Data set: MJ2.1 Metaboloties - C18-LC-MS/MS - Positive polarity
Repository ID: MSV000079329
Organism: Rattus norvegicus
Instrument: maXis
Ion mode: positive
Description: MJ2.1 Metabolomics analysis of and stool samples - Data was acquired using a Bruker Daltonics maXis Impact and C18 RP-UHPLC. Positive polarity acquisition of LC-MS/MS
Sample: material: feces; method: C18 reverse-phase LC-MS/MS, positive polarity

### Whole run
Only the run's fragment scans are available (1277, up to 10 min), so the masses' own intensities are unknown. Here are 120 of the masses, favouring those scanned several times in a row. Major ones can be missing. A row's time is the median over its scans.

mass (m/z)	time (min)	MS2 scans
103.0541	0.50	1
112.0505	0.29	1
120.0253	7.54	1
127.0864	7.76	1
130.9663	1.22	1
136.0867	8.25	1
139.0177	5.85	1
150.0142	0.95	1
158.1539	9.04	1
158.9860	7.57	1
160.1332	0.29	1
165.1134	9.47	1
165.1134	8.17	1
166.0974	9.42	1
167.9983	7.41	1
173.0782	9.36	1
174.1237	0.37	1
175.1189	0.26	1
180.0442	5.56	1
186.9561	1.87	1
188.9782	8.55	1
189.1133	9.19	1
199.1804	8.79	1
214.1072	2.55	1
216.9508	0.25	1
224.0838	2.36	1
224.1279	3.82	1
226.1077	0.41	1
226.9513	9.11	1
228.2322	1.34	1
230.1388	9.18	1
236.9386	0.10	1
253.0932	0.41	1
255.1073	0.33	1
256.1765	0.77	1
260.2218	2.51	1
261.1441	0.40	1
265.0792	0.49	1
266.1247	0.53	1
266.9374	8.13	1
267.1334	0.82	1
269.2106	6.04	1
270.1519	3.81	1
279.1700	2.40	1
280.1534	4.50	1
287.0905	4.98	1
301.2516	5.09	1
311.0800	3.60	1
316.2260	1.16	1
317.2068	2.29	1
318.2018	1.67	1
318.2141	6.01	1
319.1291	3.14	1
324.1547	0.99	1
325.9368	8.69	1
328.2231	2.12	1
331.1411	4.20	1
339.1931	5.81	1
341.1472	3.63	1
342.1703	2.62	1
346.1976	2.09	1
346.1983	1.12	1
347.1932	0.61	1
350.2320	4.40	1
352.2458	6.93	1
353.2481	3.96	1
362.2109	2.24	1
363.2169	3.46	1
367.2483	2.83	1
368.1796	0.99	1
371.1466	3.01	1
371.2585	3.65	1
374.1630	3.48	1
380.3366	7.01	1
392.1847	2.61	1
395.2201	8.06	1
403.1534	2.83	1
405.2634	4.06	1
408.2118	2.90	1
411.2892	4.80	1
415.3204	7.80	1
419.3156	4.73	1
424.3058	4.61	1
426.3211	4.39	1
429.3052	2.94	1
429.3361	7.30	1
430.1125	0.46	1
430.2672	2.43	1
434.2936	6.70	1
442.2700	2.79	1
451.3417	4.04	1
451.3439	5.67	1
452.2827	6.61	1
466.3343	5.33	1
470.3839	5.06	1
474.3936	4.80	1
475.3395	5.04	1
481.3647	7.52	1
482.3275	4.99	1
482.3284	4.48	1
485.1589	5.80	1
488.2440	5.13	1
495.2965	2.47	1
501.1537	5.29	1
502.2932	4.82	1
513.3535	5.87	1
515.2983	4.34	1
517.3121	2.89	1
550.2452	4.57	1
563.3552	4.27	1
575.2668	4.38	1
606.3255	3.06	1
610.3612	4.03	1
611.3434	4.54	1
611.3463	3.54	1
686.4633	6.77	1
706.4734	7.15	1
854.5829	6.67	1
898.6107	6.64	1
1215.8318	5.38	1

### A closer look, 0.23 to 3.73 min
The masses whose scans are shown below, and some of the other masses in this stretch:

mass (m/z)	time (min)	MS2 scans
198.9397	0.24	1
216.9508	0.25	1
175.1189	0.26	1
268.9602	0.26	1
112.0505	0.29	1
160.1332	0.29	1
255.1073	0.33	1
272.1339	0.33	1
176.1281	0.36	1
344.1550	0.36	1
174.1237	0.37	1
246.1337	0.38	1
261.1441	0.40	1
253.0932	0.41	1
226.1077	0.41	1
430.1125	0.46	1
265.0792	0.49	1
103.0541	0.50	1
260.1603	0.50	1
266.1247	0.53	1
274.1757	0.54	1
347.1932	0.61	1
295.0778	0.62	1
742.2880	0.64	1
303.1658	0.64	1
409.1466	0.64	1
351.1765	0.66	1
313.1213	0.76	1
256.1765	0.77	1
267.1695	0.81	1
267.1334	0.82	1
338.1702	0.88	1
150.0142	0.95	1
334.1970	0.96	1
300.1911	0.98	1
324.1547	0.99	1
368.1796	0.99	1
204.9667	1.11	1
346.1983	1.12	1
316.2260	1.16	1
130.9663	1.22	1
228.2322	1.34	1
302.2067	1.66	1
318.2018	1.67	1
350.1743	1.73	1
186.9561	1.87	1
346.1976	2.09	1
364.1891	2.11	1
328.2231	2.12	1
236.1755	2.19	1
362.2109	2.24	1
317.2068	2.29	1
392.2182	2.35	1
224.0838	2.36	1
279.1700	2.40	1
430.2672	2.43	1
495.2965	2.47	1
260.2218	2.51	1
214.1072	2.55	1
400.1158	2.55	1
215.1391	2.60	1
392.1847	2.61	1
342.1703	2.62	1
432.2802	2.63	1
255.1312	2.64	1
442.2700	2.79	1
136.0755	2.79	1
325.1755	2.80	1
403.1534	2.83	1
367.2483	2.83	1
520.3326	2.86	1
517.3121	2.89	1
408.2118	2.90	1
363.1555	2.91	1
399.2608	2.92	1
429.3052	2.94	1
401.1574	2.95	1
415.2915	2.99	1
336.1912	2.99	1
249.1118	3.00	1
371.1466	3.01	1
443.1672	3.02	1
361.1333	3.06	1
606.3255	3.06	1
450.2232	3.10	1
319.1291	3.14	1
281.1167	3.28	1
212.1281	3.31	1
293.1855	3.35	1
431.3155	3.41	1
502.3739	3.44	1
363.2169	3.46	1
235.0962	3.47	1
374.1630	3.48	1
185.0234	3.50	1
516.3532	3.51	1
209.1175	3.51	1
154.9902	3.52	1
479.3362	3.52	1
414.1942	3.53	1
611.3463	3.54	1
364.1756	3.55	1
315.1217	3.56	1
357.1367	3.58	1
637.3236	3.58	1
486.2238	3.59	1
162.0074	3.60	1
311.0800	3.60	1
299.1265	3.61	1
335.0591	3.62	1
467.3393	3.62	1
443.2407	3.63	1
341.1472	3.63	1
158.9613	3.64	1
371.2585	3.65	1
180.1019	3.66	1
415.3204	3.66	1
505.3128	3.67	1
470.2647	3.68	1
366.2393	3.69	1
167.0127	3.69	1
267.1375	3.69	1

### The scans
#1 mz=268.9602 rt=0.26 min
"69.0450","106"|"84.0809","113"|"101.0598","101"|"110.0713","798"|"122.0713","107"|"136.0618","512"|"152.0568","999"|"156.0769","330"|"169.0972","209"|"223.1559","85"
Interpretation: Formula: undetermined. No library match.

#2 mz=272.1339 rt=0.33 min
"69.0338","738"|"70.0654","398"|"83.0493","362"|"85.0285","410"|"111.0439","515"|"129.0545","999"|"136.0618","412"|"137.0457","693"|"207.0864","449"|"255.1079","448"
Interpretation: Ion formula C9H22NO8+; adduct and structure open. Estimated probability 1.00.

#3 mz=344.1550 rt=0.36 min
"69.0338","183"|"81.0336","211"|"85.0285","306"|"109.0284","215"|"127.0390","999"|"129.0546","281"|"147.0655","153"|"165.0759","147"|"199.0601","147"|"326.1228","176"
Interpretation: Ion C12H26NO10+, likely [M+NH4]+ of C12H22O10; structure open. Estimated probability 0.96.

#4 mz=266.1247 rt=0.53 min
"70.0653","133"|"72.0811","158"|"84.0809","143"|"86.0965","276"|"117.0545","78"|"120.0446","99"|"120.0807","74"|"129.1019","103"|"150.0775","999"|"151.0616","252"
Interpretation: Ion C11H16N5O3+, likely [M+H]+ of C11H15N5O3; structure open. Estimated probability 0.93. Class: Purine nucleosides.

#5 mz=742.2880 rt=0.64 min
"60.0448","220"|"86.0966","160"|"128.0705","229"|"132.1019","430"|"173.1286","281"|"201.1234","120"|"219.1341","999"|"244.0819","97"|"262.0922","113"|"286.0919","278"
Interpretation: Fragments: 219.1341 C9H19N2O4+, 132.1019 C6H14NO2+. Precursor ion composition C26H52N3O19S+; no structure assigned.

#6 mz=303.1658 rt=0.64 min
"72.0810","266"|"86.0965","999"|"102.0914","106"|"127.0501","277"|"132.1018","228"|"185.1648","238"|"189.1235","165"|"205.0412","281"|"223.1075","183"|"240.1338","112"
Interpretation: Peaks explained: 223.1075 C11H15N2O3+, 185.1648 C10H21N2O+, 132.1018 C6H14NO2+, 127.0501 C5H7N2O2+, 86.0965 C5H12N+, 72.0810 C4H10N+. Ion C12H23N4O5+, likely [M+H]+ of C12H22N4O5; structure open. Estimated probability 0.99.
Ranked candidates for C12H22N4O5 [M+H]+:
- Asn-Gly-Ile, CCC(C)C(NC(=O)CNC(=O)C(N)CC(N)=O)C(=O)O (0.11)
- Asn-Gly-Leu, CC(C)CC(NC(=O)CNC(=O)C(N)CC(N)=O)C(=O)O (0.06)
- not listed (0.83)

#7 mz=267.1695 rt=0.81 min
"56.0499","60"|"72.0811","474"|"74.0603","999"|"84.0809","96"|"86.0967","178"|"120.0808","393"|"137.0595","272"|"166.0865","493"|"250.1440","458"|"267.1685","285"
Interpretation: Ion formula C14H23N2O3+; adduct and structure open. Estimated probability 0.99. Class: Phenols.

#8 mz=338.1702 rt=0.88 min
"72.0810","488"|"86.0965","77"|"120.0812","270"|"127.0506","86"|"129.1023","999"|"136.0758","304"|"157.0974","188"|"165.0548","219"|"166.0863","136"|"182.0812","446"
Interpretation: Ion C16H24N3O5+, likely [M+H]+ of C16H23N3O5; structure open. Estimated probability 0.98.
Ranked candidates for C16H23N3O5 [M+H]+:
- Gly-Val-Tyr, CC(C)C(NC(=O)CN)C(=O)NC(Cc1ccc(O)cc1)C(=O)O (0.19)
- Val-Gly-Tyr, CC(C)C(N)C(=O)NCC(=O)NC(Cc1ccc(O)cc1)C(=O)O (0.04)
- not listed (0.77)

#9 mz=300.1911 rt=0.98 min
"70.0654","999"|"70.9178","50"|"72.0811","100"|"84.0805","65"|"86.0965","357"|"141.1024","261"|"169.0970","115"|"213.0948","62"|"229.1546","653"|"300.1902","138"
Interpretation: Peaks explained: 229.1546 C11H21N2O3+, 86.0965 C5H12N+, 70.0654 C4H8N+. Ion C14H26N3O4+, likely [M+H]+ of C14H25N3O4; structure open. Estimated probability 0.99.
Ranked candidates for C14H25N3O4 [M+H]+:
- Ala-Pro-Ile, CCC(C)C(NC(=O)C1CCCN1C(=O)C(C)N)C(=O)O (0.48)
- Ala-Pro-Leu, CC(C)CC(NC(=O)C1CCCN1C(=O)C(C)N)C(=O)O (0.12)
- not listed (0.40)

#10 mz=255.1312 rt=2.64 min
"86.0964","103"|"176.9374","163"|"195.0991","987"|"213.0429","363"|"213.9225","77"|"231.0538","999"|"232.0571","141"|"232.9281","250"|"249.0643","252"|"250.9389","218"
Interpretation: Tentative composition C10H20N2NaO4+. The call may need more than this one scan. Some main peaks are unassigned, so the spectrum may be mixed.

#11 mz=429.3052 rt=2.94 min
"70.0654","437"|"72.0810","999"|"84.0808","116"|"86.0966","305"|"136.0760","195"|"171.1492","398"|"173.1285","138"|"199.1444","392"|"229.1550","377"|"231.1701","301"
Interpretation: Ion C21H41N4O5+, likely [M+H]+ of C21H40N4O5; structure open. A better scan would help confirm this. Estimated probability 0.83.

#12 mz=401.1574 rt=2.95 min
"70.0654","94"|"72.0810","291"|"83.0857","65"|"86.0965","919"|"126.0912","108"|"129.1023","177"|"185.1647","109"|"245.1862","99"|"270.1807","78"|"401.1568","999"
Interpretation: Low-mass fragments fit 129.1023 C6H13N2O+, 86.0965 C5H12N+, 83.0857 C6H11+, 72.0810 C4H10N+, 70.0654 C4H8N+. Often a marker: 86.0965 (leucine or isoleucine immonium); isomers are possible. Formula: undetermined. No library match.

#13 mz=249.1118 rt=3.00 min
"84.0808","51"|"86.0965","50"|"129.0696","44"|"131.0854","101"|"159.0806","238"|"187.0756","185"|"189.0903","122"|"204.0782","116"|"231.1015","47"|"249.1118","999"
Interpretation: Neutral losses: H2O to 231.1015, C2H4O2 to 189.0903. Low-mass fragments fit 131.0854 C10H11+, 129.0696 C10H9+, 86.0965 C5H12N+, 84.0808 C5H10N+. Often a marker: 86.0965 (leucine or isoleucine immonium), 84.0808 (lysine or pipecolate immonium); isomers are possible. Formula: undetermined. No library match.

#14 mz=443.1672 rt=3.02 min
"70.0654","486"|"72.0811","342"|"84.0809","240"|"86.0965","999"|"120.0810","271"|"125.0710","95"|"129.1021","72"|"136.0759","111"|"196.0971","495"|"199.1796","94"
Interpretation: Low-mass fragments fit 120.0810 C8H10N+, 86.0965 C5H12N+, 84.0809 C5H10N+, 72.0811 C4H10N+, 70.0654 C4H8N+. Often a marker: 120.0810 (phenylalanine immonium), 86.0965 (leucine or isoleucine immonium), 84.0809 (lysine or pipecolate immonium); isomers are possible. Candidate ion formulas, none certain: C20H23N6O6+ 0.14. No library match.

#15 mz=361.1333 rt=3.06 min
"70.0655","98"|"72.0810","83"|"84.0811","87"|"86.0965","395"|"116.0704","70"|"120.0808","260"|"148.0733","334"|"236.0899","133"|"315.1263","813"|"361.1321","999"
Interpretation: Low-mass fragments fit 120.0808 C8H10N+, 86.0965 C5H12N+, 84.0811 C5H10N+, 72.0810 C4H10N+, 70.0655 C4H8N+. Often a marker: 120.0808 (phenylalanine immonium), 86.0965 (leucine or isoleucine immonium); isomers are possible. Formula: undetermined. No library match.

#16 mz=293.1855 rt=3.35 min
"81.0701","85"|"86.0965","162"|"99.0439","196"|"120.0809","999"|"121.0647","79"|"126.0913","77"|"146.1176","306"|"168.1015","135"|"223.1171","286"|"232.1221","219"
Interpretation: Ion C16H25N2O3+, likely [M+H]+ of C16H24N2O3; structure open. Estimated probability 0.78. Class: Carboxylic acids and derivatives.

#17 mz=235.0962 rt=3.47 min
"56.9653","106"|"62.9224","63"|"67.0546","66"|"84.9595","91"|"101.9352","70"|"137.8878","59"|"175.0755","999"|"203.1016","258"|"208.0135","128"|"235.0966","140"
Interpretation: Neutral losses: C2H4O2 to 175.0755. Fragments: 175.0755 C11H11O2+, 67.0546 C5H7+. Tentative composition C13H15O4+. Estimated probability 0.87.

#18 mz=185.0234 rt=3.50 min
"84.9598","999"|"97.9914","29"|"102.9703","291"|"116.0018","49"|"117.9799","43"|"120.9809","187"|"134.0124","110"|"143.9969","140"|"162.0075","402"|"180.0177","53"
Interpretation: Probably not a sample metabolite as such: calcium adduct ion, CaC5H9N2O3+. Estimated probability 0.93.

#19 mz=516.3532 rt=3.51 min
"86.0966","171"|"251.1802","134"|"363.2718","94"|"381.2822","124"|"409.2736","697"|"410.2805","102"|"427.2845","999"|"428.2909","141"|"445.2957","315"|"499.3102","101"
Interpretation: Fragments: 445.2957 C27H41O5+, 427.2845 C27H39O4+, 251.1802 C19H23+. Ion C27H50NO8+, likely [M+NH4]+ of C27H46O8; structure open. Estimated probability 0.86. Class: Steroids and steroid derivatives.

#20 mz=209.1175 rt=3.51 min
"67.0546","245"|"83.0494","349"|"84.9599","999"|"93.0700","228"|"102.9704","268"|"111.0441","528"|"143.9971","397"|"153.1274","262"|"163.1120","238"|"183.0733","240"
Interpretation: Neutral losses: CH2O2 to 163.1120. Ion formula C12H17O3+; adduct and structure open. Estimated probability 0.99.

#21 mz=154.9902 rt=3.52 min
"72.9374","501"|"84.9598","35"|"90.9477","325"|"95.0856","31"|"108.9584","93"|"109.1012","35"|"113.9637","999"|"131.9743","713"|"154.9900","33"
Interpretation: Reads as inorganic or metal-containing ion. Estimated probability 0.80.

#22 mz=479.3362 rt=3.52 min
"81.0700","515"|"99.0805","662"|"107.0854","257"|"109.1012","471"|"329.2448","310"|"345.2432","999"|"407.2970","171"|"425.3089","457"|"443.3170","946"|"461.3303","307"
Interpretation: Neutral losses: 2 H2O to 443.3170. Low-mass fragments fit 109.1012 C8H13+, 107.0854 C8H11+, 99.0805 C6H11O+, 81.0700 C6H9+. Formula: undetermined. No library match.

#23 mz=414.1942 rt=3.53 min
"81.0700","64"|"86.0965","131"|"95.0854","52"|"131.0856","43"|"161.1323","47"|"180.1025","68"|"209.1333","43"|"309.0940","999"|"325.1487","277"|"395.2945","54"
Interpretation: Low-mass fragments fit 95.0854 C7H11+, 86.0965 C5H12N+, 81.0700 C6H9+. Formula: undetermined. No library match.

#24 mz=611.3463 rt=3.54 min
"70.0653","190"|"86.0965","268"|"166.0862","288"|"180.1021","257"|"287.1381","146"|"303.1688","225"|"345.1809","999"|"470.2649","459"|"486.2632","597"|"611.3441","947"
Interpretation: Fragments: 486.2632 C31H36NO4+, 470.2649 C26H36N3O5+, 345.1809 C19H25N2O4+, 180.1021 C10H14NO2+, 166.0862 C9H12NO2+, 86.0965 C5H12N+. Ion C33H47N4O7+, likely [M+H]+ of C33H46N4O7; structure open. Estimated probability 0.84. Class: Tetrapyrroles and derivatives.
Ranked candidates for C33H46N4O7 [M+H]+:
- CCC1C(C=C2NC(Cc3[nH]c(CC4NC(=O)C(C(C)O)=C4C)c(C)c3CCC(=O)O)=C(CCC(=O)O)C2C)NC(=O)C1C (0.09)
- CCC1C(CC2=NC(Cc3[nH]c(CC4NC(=O)C(CCO)=C4C)c(C)c3CCC(=O)O)C(CCC(=O)O)=C2C)NC(=O)C1C (in silico) (0.07)
- CCC1=C(C)C(Cc2[nH]c(Cc3[nH]c(CC4NC(=O)C(C)C4CCO)c(C)c3CCC(=O)O)c(CCC(=O)O)c2C)NC1=O (in silico) (0.04)
- not listed (0.80)

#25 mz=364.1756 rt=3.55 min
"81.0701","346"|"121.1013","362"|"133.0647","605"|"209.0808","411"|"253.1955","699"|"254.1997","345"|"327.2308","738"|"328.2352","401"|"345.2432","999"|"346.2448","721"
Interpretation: Ion C19H26NO6+, likely [M+NH4]+ of C19H22O6; structure open. A better scan would help confirm this. Estimated probability 0.81.

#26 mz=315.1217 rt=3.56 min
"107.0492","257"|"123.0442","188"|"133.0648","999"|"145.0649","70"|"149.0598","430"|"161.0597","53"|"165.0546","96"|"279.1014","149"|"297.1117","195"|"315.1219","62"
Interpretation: Neutral losses: H2O to 297.1117, 2 H2O to 279.1014. Ion C18H19O5+, likely [M+H]+ of C18H18O5; structure open. Estimated probability 0.98. Class: Furanoid lignans.
Ranked candidates for C18H18O5 [M+H]+:
- 5-Hydroxyenterolactone, O=C1OCC(Cc2cccc(O)c2)C1Cc1cc(O)cc(O)c1 (0.26)
- 4'-Hydroxyenterolactone, O=C1OCC(Cc2ccc(O)c(O)c2)C1Cc1cccc(O)c1 (0.10)
- 4-Hydroxyenterolactone, O=C1OCC(Cc2cccc(O)c2)C1Cc1ccc(O)c(O)c1 (0.08)
- 6'-Hydroxyenterolactone, O=C1OCC(Cc2cc(O)ccc2O)C1Cc1cccc(O)c1 (0.04)
- 6-Hydroxyenterolactone, O=C1OCC(Cc2cccc(O)c2)C1Cc1cc(O)ccc1O (0.04)
- not listed (0.48)

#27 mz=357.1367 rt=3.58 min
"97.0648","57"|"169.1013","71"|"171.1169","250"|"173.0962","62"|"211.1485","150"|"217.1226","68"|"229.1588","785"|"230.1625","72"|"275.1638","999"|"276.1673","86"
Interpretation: Tentative composition C17H25O6S+. A better scan would help confirm this. Estimated probability 0.65.

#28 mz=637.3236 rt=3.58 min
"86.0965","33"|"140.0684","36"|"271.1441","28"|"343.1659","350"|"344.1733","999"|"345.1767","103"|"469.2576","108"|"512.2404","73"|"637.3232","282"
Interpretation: Ion C34H45N4O8+, likely [2M+H]+ of C17H22N2O4; structure open. This ion alone may not settle the call. Estimated probability 0.73.

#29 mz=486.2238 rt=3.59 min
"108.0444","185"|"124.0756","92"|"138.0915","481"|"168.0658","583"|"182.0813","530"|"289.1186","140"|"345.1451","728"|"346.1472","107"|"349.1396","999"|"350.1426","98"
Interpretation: Low-mass fragments fit 168.0658 C8H10NO3+, 138.0915 C8H12NO+, 108.0444 C6H6NO+. Candidate ion formulas, none certain: C25H32N3O7+ 0.08. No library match.

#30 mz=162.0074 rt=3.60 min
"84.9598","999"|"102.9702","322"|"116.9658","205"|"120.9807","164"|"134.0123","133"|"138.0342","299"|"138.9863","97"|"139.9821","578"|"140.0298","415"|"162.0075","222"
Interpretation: Reads as inorganic or metal-containing ion. Estimated probability 0.80.

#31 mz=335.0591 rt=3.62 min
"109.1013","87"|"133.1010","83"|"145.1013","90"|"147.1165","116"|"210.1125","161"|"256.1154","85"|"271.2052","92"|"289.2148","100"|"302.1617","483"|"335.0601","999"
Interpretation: Low-mass fragments fit 145.1013 C11H13+, 133.1010 C10H13+, 109.1013 C8H13+. Formula: undetermined. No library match.

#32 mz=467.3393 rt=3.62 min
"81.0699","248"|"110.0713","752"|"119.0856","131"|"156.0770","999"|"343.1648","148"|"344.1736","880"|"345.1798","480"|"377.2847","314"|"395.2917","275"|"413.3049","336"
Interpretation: Low-mass fragments fit 119.0856 C9H11+, 110.0713 C5H8N3+, 81.0699 C6H9+. Often a marker: 110.0713 (histidine immonium); isomers are possible. Formula: undetermined. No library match.

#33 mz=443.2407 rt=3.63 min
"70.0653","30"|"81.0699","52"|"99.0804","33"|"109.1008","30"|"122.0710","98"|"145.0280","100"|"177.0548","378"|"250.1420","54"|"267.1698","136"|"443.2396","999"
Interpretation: Ion C24H36NaO6+, likely [M+Na]+ of C24H36O6; structure open. Estimated probability 0.76.

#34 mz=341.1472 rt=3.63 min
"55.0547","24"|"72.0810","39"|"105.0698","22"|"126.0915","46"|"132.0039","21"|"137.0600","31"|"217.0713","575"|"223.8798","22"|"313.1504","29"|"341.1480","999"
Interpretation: Tentative composition C17H22N2NaO4+. Estimated probability 0.71.

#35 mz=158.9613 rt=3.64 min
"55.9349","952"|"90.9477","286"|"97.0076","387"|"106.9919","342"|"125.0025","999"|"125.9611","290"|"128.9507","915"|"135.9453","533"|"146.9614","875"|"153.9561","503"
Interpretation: Reads as salt cluster ion. Estimated probability 0.80.

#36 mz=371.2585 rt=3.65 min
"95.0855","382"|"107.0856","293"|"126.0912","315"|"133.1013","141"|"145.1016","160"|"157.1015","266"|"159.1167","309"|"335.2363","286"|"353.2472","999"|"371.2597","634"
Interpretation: Neutral losses: H2O to 353.2472. Low-mass fragments fit 159.1167 C12H15+, 157.1015 C12H13+, 145.1016 C11H13+, 107.0856 C8H11+, 95.0855 C7H11+. Formula: undetermined. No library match.

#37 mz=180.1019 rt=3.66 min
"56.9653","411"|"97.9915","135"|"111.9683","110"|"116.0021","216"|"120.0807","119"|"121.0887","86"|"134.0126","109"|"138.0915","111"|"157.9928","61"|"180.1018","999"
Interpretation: Neutral losses: C2H2O to 138.0915, C2H4O2 to 120.0807. Ion formula C10H14NO2+; adduct and structure open.

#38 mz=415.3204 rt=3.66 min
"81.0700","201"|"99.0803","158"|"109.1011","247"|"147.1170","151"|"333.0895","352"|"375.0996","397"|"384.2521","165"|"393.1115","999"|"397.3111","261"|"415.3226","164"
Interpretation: Neutral losses: H2O to 397.3111. Ion formula C27H43O3+; adduct and structure open. Some main peaks are unassigned, so the spectrum may be mixed.

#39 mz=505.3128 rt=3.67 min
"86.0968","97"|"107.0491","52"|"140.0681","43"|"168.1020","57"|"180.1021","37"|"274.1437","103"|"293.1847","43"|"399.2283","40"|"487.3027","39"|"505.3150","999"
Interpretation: Neutral losses: H2O to 487.3027. Low-mass fragments fit 86.0968 C5H12N+. Often a marker: 86.0968 (leucine or isoleucine immonium); isomers are possible. Formula: undetermined. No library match.

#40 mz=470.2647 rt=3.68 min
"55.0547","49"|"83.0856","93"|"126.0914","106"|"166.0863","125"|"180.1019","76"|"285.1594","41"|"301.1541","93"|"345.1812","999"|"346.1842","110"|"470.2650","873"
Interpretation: Tentative composition C26H36N3O5+. Possibly formed in the source. Estimated probability 0.82.

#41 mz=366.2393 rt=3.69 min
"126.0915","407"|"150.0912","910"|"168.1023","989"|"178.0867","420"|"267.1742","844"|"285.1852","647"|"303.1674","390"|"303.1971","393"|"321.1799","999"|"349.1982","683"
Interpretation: Probably not a sample metabolite as such: calcium adduct ion, CaC15H38N2O5+. Estimated probability 0.53.

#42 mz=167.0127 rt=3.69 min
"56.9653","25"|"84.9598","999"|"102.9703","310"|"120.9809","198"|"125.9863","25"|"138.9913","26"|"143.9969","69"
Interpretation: Reads as inorganic or metal-containing ion. Estimated probability 0.80.

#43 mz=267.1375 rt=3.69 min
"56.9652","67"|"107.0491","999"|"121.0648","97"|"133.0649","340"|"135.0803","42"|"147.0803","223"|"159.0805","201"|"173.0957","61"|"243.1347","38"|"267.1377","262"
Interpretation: Ion C18H19O2+, likely [M+H]+ of C18H18O2; structure open. Estimated probability 0.78.
Ranked candidates for C18H18O2 [M+H]+:
- 4b,5,6,10b,11,12-hexahydrochrysene-2,8-diol, Oc1ccc2c(c1)CCC1c3ccc(O)cc3CCC21 (0.08)
- Oc1ccc2c(c1)CCC1(C2)Cc2ccc(O)cc2C1 (0.05)
- Oc1ccc2c(c1)CC1(CC2)Cc2ccc(O)cc2C1 (0.04)
- not listed (0.83)

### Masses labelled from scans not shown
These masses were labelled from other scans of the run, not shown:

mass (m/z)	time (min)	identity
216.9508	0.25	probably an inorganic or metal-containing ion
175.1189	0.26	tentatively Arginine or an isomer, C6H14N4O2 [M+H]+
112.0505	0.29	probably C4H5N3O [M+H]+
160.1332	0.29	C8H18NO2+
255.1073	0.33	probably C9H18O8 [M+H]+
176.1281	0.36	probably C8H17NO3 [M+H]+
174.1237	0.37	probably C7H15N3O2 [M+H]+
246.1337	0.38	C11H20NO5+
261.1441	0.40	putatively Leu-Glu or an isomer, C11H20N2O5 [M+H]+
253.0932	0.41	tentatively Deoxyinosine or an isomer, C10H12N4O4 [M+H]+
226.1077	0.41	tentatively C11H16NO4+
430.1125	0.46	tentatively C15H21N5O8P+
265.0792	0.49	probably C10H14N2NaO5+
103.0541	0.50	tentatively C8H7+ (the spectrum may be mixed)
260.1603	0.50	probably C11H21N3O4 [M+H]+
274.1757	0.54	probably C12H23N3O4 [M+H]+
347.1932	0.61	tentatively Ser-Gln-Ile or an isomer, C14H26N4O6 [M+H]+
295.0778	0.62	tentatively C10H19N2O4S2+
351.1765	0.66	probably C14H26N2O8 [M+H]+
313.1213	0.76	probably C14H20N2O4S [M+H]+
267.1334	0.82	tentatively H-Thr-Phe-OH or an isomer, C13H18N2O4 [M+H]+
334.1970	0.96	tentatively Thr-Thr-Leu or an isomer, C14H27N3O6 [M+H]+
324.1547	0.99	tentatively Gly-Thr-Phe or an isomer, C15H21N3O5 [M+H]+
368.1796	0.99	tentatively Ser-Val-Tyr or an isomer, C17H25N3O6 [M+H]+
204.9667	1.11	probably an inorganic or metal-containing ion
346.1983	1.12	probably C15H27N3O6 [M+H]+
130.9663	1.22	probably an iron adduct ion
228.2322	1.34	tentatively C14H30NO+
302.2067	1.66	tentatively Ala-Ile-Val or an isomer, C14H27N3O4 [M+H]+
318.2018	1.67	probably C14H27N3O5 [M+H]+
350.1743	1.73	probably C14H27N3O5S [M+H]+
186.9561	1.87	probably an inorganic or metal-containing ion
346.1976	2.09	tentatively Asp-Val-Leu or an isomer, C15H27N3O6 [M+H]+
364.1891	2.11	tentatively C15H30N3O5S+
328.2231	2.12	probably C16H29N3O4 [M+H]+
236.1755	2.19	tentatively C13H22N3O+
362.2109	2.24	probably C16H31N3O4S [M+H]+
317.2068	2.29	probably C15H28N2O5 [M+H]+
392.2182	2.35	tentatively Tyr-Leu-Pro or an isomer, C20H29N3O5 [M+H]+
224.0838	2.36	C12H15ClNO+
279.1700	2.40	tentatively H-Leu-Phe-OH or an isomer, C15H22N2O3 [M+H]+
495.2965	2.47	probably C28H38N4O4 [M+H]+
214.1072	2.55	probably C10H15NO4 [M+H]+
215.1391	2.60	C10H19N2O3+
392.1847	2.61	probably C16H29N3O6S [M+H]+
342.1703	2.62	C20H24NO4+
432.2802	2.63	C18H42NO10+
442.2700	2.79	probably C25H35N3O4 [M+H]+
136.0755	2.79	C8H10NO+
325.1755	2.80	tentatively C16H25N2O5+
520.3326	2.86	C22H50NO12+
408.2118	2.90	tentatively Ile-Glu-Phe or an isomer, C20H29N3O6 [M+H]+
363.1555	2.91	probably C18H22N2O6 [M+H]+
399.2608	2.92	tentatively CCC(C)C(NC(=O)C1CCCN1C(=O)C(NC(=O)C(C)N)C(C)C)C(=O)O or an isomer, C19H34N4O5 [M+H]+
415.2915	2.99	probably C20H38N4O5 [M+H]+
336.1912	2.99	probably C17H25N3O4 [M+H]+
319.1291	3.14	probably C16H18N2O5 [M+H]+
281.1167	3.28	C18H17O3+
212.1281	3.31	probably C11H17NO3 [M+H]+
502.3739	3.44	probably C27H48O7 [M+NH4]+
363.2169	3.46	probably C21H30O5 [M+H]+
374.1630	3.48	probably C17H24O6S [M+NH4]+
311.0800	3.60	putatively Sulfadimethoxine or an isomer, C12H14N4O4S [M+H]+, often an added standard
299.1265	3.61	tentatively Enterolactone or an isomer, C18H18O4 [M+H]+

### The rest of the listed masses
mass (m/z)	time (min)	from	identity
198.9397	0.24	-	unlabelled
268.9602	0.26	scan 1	unlabelled
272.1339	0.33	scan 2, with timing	probably [M+NH4]+ of the molecule that gives 255.1073 (C9H18O8)
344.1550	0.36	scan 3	probably C12H22O10 [M+NH4]+
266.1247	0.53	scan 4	probably C11H15N5O3 [M+H]+
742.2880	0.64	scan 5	C26H52N3O19S+
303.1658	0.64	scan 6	probably C12H22N4O5 [M+H]+
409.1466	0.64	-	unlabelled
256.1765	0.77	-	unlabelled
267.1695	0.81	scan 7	C14H23N2O3+
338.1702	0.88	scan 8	probably C16H23N3O5 [M+H]+
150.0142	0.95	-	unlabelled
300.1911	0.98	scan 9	probably C14H25N3O4 [M+H]+
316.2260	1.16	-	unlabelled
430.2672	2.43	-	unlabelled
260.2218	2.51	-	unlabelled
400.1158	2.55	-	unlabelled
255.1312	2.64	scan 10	tentatively C10H20N2NaO4+ (the spectrum may be mixed)
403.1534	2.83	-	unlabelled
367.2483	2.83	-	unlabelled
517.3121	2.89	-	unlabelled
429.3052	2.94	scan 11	probably C21H40N4O5 [M+H]+
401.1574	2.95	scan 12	unlabelled
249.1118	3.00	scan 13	unlabelled
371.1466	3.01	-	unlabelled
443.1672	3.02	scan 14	unlabelled
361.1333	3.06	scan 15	unlabelled
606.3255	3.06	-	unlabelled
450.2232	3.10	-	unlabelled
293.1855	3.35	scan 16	probably C16H24N2O3 [M+H]+
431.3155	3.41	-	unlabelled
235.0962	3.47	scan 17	tentatively C13H15O4+
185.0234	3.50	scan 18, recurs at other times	probably a calcium adduct ion (perhaps background, or a peak's tail)
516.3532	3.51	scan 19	probably C27H46O8 [M+NH4]+
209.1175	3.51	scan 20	C12H17O3+
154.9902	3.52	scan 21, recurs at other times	probably an inorganic or metal-containing ion (perhaps background, or a peak's tail)
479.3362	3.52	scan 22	unlabelled
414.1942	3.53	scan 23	unlabelled
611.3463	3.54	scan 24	probably C33H46N4O7 [M+H]+
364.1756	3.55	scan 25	probably C19H22O6 [M+NH4]+
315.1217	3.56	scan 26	probably C18H18O5 [M+H]+
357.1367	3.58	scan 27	tentatively C17H25O6S+
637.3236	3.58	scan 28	probably C17H22N2O4 [2M+H]+
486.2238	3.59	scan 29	unlabelled
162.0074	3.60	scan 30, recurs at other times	probably an inorganic or metal-containing ion (perhaps background, or a peak's tail)
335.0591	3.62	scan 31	unlabelled
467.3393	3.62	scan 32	unlabelled
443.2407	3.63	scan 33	probably C24H36O6 [M+Na]+
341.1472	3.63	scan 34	tentatively C17H22N2NaO4+
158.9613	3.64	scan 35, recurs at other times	probably a salt cluster ion (perhaps background, or a peak's tail)
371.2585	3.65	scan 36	unlabelled
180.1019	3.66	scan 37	probably C10H14NO2+
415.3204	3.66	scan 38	probably C27H43O3+ (the spectrum may be mixed)
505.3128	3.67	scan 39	unlabelled
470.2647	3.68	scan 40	tentatively C26H36N3O5+
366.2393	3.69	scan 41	probably a calcium adduct ion
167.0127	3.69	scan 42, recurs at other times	probably an inorganic or metal-containing ion (perhaps background, or a peak's tail)
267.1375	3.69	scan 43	probably C18H18O2 [M+H]+

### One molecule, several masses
- At 0.33 min, 2 masses probably come from one molecule, C9H18O8: 255.1073 [M+H]+ and 272.1339 [M+NH4]+.